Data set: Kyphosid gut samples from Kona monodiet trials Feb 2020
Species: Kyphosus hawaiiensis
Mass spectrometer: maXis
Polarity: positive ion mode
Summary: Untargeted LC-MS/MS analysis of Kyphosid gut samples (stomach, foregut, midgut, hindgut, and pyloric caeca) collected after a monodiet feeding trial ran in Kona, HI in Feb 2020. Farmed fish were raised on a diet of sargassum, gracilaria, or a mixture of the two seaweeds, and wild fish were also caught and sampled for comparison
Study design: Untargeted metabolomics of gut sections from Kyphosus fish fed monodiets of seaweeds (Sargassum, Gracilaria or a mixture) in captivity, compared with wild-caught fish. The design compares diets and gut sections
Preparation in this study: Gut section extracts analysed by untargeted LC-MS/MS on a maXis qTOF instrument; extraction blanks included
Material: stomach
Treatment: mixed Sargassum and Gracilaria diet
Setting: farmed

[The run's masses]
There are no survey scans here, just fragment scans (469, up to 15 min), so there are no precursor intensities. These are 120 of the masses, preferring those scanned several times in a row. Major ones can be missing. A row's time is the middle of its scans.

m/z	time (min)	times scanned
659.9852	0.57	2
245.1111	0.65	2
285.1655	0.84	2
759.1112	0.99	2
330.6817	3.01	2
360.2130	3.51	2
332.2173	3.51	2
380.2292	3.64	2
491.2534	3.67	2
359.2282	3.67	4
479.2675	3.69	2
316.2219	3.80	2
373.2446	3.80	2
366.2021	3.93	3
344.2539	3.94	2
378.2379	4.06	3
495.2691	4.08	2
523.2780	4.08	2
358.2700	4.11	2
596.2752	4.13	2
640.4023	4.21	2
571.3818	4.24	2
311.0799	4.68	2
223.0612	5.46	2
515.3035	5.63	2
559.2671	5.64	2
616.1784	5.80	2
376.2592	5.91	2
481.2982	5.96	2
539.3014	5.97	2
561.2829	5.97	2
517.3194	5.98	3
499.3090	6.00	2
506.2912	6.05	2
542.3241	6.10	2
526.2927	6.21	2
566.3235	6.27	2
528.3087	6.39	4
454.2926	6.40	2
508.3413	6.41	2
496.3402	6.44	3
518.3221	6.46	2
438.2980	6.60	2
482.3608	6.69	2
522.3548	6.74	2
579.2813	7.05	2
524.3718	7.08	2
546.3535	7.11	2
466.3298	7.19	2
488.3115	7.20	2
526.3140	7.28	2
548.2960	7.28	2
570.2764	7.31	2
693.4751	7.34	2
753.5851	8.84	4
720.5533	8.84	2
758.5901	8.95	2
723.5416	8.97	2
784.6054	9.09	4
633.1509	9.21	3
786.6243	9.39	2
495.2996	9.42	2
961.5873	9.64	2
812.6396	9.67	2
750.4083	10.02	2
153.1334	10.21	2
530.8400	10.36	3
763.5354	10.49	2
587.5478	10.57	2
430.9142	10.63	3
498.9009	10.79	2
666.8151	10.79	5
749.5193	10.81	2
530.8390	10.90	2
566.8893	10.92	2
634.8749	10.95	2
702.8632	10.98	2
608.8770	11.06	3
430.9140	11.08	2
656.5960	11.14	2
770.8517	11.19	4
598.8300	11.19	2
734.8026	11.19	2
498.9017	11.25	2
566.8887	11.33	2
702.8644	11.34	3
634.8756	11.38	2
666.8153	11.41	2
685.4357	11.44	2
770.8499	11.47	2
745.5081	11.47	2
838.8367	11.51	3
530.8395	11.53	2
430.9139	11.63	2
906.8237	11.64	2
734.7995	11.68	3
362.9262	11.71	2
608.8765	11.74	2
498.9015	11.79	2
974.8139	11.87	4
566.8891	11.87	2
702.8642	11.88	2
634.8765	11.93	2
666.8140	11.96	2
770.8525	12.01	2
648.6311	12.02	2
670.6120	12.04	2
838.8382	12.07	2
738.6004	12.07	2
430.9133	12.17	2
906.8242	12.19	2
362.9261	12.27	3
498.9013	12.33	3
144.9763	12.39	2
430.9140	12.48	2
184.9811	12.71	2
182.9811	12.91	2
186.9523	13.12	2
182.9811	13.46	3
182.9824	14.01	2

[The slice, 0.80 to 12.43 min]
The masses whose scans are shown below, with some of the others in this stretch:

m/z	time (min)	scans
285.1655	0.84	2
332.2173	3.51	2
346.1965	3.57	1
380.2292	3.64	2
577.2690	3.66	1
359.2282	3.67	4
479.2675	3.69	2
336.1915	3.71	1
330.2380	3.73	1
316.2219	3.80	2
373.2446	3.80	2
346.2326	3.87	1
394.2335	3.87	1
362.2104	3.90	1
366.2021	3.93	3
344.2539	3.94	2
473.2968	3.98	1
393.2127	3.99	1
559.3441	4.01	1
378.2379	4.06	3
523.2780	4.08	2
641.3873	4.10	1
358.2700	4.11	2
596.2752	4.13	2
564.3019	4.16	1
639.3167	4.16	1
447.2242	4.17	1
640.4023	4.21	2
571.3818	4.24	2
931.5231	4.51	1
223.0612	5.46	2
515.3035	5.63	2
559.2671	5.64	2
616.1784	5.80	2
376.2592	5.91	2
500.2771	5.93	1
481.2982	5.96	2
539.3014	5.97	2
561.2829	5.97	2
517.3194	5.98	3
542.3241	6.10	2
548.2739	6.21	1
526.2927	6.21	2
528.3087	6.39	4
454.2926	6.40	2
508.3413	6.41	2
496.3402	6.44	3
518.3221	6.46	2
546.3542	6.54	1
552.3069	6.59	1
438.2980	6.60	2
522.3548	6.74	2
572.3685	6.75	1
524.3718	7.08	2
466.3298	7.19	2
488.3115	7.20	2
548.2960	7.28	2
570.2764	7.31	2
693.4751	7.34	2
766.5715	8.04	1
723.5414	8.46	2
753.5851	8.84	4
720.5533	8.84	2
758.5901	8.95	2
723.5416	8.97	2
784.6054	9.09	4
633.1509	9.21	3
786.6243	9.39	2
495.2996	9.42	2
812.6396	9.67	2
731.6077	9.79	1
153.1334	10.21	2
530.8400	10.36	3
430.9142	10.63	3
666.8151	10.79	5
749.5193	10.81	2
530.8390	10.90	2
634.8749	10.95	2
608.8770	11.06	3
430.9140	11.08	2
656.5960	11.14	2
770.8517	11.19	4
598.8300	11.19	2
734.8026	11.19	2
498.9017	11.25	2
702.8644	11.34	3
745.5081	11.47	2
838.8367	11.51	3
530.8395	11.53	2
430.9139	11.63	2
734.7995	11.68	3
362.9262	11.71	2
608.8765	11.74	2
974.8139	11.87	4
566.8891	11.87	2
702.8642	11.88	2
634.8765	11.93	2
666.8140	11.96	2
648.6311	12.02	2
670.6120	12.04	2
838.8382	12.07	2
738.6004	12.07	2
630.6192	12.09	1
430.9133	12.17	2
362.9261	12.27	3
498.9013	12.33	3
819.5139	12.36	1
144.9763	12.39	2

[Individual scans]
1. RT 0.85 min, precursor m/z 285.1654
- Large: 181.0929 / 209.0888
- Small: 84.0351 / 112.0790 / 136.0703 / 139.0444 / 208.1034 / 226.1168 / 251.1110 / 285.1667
Tentative composition C11H21N6O3+. A better scan would help confirm this. Some main peaks are unassigned, so the spectrum may be mixed.

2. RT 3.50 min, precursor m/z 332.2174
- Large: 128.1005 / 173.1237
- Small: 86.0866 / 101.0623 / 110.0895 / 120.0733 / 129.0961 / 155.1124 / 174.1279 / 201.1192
Tentative composition C15H30N3O5+. A better scan would help confirm this. Some main peaks are unassigned, so the spectrum may be mixed.

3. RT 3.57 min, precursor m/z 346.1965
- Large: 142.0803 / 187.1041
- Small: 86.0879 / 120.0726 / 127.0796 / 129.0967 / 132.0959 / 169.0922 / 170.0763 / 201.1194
The ion is C15H28N3O6+. A better scan would help confirm this. Some main peaks are unassigned, so the spectrum may be mixed.

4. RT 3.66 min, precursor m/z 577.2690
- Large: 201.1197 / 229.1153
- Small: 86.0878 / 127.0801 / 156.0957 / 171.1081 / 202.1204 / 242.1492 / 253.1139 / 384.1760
Tentative composition C23H41N6O9S+. The call may need more than this one scan.

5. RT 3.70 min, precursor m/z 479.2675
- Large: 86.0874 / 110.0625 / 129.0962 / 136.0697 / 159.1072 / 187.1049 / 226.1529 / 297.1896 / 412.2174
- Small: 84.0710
No confident formula. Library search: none.

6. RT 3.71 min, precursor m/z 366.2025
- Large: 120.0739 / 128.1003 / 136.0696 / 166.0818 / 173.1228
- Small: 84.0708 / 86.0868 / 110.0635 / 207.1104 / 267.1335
The ion is C18H28N3O5+. A better scan would help confirm this. Some main peaks are unassigned, so the spectrum may be mixed.

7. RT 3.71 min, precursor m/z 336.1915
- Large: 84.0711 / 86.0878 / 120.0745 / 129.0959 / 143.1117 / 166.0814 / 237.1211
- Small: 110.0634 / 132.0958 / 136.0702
The ion is C17H26N3O4+. A better scan would help confirm this. Some main peaks are unassigned, so the spectrum may be mixed.

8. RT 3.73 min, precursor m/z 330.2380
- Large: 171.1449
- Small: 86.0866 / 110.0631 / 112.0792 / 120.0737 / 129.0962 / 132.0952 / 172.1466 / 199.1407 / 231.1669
Tentative composition C16H32N3O4+. Some main peaks are unassigned, so the spectrum may be mixed.

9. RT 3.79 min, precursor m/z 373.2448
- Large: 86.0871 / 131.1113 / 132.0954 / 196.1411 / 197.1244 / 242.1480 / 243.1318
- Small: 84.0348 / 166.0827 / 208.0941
The ion is C17H33N4O5+. A better scan would help confirm this.

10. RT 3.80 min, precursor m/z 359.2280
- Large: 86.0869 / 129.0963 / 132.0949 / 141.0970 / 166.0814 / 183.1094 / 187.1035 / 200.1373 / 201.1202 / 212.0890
Tentative composition C16H31N4O5+. A better scan would help confirm this.

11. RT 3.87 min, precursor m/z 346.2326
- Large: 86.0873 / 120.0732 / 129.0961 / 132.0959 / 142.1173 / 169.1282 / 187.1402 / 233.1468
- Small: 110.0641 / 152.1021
Tentative composition C16H32N3O5+. A better scan would help confirm this. Some main peaks are unassigned, so the spectrum may be mixed.

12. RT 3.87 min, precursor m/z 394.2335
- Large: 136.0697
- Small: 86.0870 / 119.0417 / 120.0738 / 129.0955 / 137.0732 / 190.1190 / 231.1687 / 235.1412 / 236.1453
Tentative composition C20H32N3O5+. A better scan would help confirm this. Some main peaks are unassigned, so the spectrum may be mixed.

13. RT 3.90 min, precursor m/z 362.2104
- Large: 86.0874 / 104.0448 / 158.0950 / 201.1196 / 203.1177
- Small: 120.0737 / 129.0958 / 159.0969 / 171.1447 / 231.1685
Tentative composition C16H32N3O4S+. A better scan would help confirm this.

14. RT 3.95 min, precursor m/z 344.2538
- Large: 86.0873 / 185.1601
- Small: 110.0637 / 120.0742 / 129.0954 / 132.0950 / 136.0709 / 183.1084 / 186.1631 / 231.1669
The ion is C17H34N3O4+. A better scan would help confirm this. Some main peaks are unassigned, so the spectrum may be mixed.

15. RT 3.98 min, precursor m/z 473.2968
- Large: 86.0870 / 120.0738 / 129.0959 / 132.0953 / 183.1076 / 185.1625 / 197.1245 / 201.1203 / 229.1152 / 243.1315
Tentative composition C22H41N4O7+. A better scan would help confirm this. Some main peaks are unassigned, so the spectrum may be mixed.

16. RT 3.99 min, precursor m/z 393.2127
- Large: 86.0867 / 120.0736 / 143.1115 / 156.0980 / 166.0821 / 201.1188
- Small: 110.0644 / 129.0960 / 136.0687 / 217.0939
Tentative composition C19H29N4O5+. A better scan would help confirm this. Some main peaks are unassigned, so the spectrum may be mixed.

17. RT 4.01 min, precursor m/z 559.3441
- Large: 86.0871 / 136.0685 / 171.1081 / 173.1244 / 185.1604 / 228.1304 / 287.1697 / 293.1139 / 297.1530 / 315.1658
Ion C25H47N6O8+, likely [M+H]+ of C25H46N6O8; structure open. Estimated probability 0.89.

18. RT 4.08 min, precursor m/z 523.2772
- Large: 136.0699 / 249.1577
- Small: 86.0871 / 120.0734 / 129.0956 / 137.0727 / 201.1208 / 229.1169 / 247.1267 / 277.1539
Tentative composition C25H39N4O8+. A better scan would help confirm this. Some main peaks are unassigned, so the spectrum may be mixed.

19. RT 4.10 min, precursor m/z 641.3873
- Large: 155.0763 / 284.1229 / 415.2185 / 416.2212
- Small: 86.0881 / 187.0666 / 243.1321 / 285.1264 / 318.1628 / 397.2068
Ion C30H53N6O9+, likely [M+H]+ of C30H52N6O9; structure open. Estimated probability 0.90.

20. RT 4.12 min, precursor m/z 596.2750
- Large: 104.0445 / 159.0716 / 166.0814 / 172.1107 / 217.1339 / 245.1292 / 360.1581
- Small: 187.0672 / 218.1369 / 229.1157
Fragment formulas: 360.1581 C15H26N3O5S+, 245.1292 C14H17N2O2+, 217.1339 C13H17N2O+. Tentative composition C27H42N5O8S+. Estimated probability 0.51.

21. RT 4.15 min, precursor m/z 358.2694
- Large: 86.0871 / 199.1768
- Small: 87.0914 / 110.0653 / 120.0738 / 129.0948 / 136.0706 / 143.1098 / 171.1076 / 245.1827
The ion is C18H36N3O4+. A better scan would help confirm this. Some main peaks are unassigned, so the spectrum may be mixed.

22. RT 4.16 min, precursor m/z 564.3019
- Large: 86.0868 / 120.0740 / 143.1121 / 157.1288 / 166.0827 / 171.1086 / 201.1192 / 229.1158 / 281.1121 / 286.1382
Tentative composition C27H42N5O8+.

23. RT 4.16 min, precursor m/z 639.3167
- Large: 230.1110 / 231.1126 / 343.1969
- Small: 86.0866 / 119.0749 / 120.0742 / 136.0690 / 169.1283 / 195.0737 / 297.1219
Tentatively CCC(C)C(NC(=O)C(CCC(N)=O)NC(=O)C(N)C(C)O)C(=O)NC(CCSC)C(=O)NC(Cc1ccccc1)C(=O)O or a related isomer (C29H46N6O8S, [M+H]+). Estimated probability 0.50.
Structure candidates for C29H46N6O8S [M+H]+, most likely first:
  CCC(C)C(NC(=O)C(CCC(N)=O)NC(=O)C(N)C(C)O)C(=O)NC(CCSC)C(=O)NC(Cc1ccccc1)C(=O)O, p=0.40
  CSCCC(NC(=O)C(CCC(N)=O)NC(=O)C(N)C(C)O)C(=O)NC(CC(C)C)C(=O)NC(Cc1ccccc1)C(=O)O (in silico), p=0.03
  not listed, p=0.57

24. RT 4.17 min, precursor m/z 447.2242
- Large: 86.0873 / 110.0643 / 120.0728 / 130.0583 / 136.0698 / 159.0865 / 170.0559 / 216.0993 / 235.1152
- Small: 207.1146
No confident formula. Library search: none.

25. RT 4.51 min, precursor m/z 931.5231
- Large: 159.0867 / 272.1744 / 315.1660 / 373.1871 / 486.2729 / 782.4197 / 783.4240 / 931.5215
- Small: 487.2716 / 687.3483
Ion C44H71N10O12+, likely [M+H]+ of C44H70N10O12; structure open. Estimated probability 0.75.

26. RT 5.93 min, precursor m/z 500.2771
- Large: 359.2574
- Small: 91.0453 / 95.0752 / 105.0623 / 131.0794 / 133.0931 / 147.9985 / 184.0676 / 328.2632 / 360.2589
Losses from the precursor: C2H8NO4P to 359.2574. Assigned product ions: 359.2574 C23H35O3+, 328.2632 C22H34NO+. The ion is C25H43NO7P+.

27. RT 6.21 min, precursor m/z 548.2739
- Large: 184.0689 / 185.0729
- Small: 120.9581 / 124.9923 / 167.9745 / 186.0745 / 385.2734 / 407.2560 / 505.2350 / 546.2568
Tentative composition C27H44NNaO7P+. Another ion of the same compound would help confirm this.

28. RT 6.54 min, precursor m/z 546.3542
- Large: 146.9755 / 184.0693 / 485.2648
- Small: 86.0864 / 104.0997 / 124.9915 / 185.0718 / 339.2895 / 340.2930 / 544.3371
Tentative composition C28H53NO7P+.

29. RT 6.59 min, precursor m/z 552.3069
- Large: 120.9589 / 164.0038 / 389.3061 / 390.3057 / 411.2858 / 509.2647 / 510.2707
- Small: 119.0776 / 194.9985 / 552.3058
Losses from the precursor: C2H8NO4P to 411.2858. Tentatively the lipid LPE 22:4 (C27H48NO7P, [M+Na]+). Estimated probability 0.66.

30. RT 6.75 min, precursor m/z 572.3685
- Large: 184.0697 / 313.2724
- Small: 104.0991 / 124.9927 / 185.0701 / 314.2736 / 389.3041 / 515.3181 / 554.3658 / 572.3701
The ion is C30H55NO7P+.

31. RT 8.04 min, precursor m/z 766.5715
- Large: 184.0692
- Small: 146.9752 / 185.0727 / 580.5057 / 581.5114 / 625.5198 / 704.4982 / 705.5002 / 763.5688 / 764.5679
Tentative composition C44H81NO7P+.

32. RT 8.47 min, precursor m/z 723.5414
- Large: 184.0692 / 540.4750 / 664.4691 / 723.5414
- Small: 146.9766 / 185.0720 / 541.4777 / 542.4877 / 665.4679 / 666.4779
Losses from the precursor: C3H9N to 664.4691. The ion is C39H77N2NaO6P+.

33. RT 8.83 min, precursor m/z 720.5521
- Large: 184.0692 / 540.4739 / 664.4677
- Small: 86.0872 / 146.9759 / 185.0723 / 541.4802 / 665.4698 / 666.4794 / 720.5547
The ion is C39H79NO8P+.

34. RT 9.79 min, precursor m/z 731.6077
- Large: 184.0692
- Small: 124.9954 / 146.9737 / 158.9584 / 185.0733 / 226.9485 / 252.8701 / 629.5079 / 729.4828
The ion is C41H84N2O6P+.

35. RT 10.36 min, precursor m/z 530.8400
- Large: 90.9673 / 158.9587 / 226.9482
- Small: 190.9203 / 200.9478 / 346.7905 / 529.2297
Reads as inorganic or metal-containing ion. Estimated probability 0.65.

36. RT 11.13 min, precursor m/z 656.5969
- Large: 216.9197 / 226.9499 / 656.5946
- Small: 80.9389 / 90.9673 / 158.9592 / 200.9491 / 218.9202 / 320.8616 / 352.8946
Reads as inorganic or metal-containing ion. Estimated probability 0.80.

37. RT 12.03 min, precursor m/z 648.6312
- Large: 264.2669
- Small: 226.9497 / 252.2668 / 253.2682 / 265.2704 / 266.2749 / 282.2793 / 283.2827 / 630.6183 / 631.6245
Peaks explained: 630.6183 C42H80NO2+, 282.2793 C18H36NO+. Lipid: Cer 18:1;O2/24:1 (C42H81NO3, [M+H]+).

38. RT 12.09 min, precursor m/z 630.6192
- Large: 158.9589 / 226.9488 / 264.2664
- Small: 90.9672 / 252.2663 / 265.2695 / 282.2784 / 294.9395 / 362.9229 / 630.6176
Appears at about the same time as scan 37, and together they fit one molecule, C42H81NO3, as [M+H]+ there and [M+H-H2O]+ here. That would make the ion C42H80NO2+.

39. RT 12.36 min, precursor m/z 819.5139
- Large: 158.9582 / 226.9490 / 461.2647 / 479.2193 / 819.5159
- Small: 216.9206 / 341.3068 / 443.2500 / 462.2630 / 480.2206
Tentative composition C44H77NaO10P+. Estimated probability 0.76.

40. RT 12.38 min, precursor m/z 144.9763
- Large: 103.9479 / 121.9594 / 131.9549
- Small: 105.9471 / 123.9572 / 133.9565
Reads as inorganic or metal-containing ion. Estimated probability 0.80.

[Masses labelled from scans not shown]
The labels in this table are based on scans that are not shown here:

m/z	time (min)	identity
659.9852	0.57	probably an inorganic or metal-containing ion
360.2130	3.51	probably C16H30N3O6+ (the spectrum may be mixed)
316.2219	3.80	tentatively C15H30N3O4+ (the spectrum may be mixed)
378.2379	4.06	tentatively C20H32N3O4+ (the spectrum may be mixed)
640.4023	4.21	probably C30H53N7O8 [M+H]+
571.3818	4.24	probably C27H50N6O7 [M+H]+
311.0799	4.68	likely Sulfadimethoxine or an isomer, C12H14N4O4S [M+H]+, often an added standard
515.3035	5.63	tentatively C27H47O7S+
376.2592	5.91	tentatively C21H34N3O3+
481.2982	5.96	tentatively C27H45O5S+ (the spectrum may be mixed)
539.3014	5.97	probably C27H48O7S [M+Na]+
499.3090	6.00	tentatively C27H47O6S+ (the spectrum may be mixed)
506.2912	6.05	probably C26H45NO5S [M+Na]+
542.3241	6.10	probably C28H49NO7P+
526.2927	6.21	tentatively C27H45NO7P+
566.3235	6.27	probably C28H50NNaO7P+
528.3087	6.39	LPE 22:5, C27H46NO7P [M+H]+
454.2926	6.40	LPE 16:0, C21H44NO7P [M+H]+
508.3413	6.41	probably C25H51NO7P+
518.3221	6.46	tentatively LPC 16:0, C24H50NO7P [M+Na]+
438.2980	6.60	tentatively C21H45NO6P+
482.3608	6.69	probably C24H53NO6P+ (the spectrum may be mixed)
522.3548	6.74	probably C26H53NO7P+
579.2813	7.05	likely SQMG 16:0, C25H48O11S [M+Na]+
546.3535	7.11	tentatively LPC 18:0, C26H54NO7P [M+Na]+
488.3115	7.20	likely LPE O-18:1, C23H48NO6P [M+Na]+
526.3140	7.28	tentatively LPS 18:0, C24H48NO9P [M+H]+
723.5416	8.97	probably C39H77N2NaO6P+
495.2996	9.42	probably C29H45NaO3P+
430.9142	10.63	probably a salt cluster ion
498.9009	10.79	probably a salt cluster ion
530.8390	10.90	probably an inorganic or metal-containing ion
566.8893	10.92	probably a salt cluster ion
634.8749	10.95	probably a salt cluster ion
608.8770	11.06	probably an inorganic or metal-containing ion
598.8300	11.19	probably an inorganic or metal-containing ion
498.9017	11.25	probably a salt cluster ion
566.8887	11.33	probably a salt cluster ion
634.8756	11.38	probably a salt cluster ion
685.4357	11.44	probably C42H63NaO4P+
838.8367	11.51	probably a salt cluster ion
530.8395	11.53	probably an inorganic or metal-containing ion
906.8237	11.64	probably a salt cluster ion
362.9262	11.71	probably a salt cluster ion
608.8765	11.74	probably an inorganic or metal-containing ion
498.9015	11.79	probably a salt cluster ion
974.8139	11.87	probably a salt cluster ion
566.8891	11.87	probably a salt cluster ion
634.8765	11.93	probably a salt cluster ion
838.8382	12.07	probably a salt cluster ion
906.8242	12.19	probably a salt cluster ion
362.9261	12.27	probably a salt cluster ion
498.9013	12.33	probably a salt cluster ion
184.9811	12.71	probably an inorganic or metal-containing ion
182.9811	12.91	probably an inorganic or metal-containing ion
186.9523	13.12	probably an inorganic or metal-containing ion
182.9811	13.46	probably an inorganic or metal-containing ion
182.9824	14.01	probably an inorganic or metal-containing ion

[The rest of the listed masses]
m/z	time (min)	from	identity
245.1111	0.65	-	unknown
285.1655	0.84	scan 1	tentatively C11H21N6O3+ (the spectrum may be mixed)
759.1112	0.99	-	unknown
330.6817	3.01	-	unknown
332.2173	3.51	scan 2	tentatively C15H30N3O5+ (the spectrum may be mixed)
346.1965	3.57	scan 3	probably C15H28N3O6+ (the spectrum may be mixed)
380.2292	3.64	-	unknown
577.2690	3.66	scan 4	tentatively C23H41N6O9S+
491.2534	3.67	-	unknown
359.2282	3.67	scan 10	tentatively C16H31N4O5+
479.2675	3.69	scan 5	unknown
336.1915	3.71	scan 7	probably C17H26N3O4+ (the spectrum may be mixed)
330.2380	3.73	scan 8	tentatively C16H32N3O4+ (the spectrum may be mixed)
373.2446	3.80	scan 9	probably C17H33N4O5+
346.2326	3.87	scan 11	tentatively C16H32N3O5+ (the spectrum may be mixed)
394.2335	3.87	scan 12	tentatively C20H32N3O5+ (the spectrum may be mixed)
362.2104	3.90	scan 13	tentatively C16H32N3O4S+
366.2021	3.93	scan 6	probably C18H28N3O5+ (the spectrum may be mixed)
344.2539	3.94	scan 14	probably C17H34N3O4+ (the spectrum may be mixed)
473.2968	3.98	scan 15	tentatively C22H41N4O7+ (the spectrum may be mixed)
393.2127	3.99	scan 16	tentatively C19H29N4O5+ (the spectrum may be mixed)
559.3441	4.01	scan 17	probably C25H46N6O8 [M+H]+
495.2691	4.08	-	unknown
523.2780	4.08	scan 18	tentatively C25H39N4O8+ (the spectrum may be mixed)
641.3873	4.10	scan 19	probably C30H52N6O9 [M+H]+
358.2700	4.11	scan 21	probably C18H36N3O4+ (the spectrum may be mixed)
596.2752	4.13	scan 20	tentatively C27H42N5O8S+
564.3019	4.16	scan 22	tentatively C27H42N5O8+
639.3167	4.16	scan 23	tentatively CCC(C)C(NC(=O)C(CCC(N)=O)NC(=O)C(N)C(C)O)C(=O)NC(CCSC)C(=O)NC(Cc1ccccc1)C(=O)O or an isomer, C29H46N6O8S [M+H]+
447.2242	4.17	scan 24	unknown
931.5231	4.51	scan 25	probably C44H70N10O12 [M+H]+
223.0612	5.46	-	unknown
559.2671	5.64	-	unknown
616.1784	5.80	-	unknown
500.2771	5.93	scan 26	probably C25H43NO7P+
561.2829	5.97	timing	probably [M+2Na-H]+ of the molecule that gives 539.3014 (C27H48O7S)
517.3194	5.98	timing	probably [M+H]+ of the molecule that gives 539.3014 (C27H48O7S)
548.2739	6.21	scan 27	tentatively C27H44NNaO7P+
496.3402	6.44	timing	probably [M+H]+ of the molecule that gives 518.3221 (tentatively LPC 16:0)
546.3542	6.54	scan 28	tentatively C28H53NO7P+
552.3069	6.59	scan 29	tentatively LPE 22:4, C27H48NO7P [M+Na]+
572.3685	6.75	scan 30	probably C30H55NO7P+
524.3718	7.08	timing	probably [M+H]+ of the molecule that gives 546.3535 (tentatively LPC 18:0)
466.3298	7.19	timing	probably [M+H]+ of the molecule that gives 488.3115 (likely LPE O-18:1)
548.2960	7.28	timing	probably [M+Na]+ of the molecule that gives 526.3140 (tentatively LPS 18:0)
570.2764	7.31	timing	probably [M+2Na-H]+ of the molecule that gives 526.3140 (tentatively LPS 18:0)
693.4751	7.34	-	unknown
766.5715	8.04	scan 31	tentatively C44H81NO7P+
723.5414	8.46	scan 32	probably C39H77N2NaO6P+
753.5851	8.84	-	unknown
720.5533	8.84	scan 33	probably C39H79NO8P+
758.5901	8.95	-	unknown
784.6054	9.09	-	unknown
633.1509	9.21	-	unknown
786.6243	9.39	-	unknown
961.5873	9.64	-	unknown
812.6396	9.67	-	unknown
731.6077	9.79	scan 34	probably C41H84N2O6P+
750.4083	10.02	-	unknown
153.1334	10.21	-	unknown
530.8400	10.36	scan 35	probably an inorganic or metal-containing ion
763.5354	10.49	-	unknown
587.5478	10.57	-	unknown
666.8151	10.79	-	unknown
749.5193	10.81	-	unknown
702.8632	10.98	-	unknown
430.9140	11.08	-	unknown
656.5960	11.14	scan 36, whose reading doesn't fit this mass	unknown
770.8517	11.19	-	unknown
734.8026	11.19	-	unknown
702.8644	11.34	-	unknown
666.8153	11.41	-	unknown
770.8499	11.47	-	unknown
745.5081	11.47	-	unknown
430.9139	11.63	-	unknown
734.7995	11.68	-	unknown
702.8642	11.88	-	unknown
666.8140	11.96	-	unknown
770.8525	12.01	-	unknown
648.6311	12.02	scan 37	Cer 18:1;O2/24:1, C42H81NO3 [M+H]+
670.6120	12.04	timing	probably [M+Na]+ of the molecule that gives 648.6311 (Cer 18:1;O2/24:1)
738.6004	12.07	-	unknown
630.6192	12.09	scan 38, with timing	probably [M+H-H2O]+ of the molecule that gives 648.6311 (Cer 18:1;O2/24:1)
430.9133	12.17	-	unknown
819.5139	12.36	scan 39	tentatively C44H77NaO10P+
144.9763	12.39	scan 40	probably an inorganic or metal-containing ion
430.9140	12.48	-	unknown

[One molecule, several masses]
- At 5.97 min, 3 masses probably come from one molecule, C27H48O7S: 539.3014 [M+Na]+, 517.3194 [M+H]+ and 561.2829 [M+2Na-H]+.
- At 6.46 min, 2 masses probably come from one molecule, tentatively LPC 16:0 (C24H50NO7P): 518.3221 [M+Na]+ and 496.3402 [M+H]+.
- At 7.11 min, 2 masses probably come from one molecule, tentatively LPC 18:0 (C26H54NO7P): 546.3535 [M+Na]+ and 524.3718 [M+H]+.
- At 7.20 min, 2 masses probably come from one molecule, likely LPE O-18:1 (C23H48NO6P): 488.3115 [M+Na]+ and 466.3298 [M+H]+.
- At 7.28 min, 3 masses probably come from one molecule, tentatively LPS 18:0 (C24H48NO9P): 526.3140 [M+H]+, 548.2960 [M+Na]+ and 570.2764 [M+2Na-H]+.
- At 12.02 min, 3 masses probably come from one molecule, Cer 18:1;O2/24:1 (C42H81NO3): 648.6311 [M+H]+, 670.6120 [M+Na]+ and 630.6192 [M+H-H2O]+.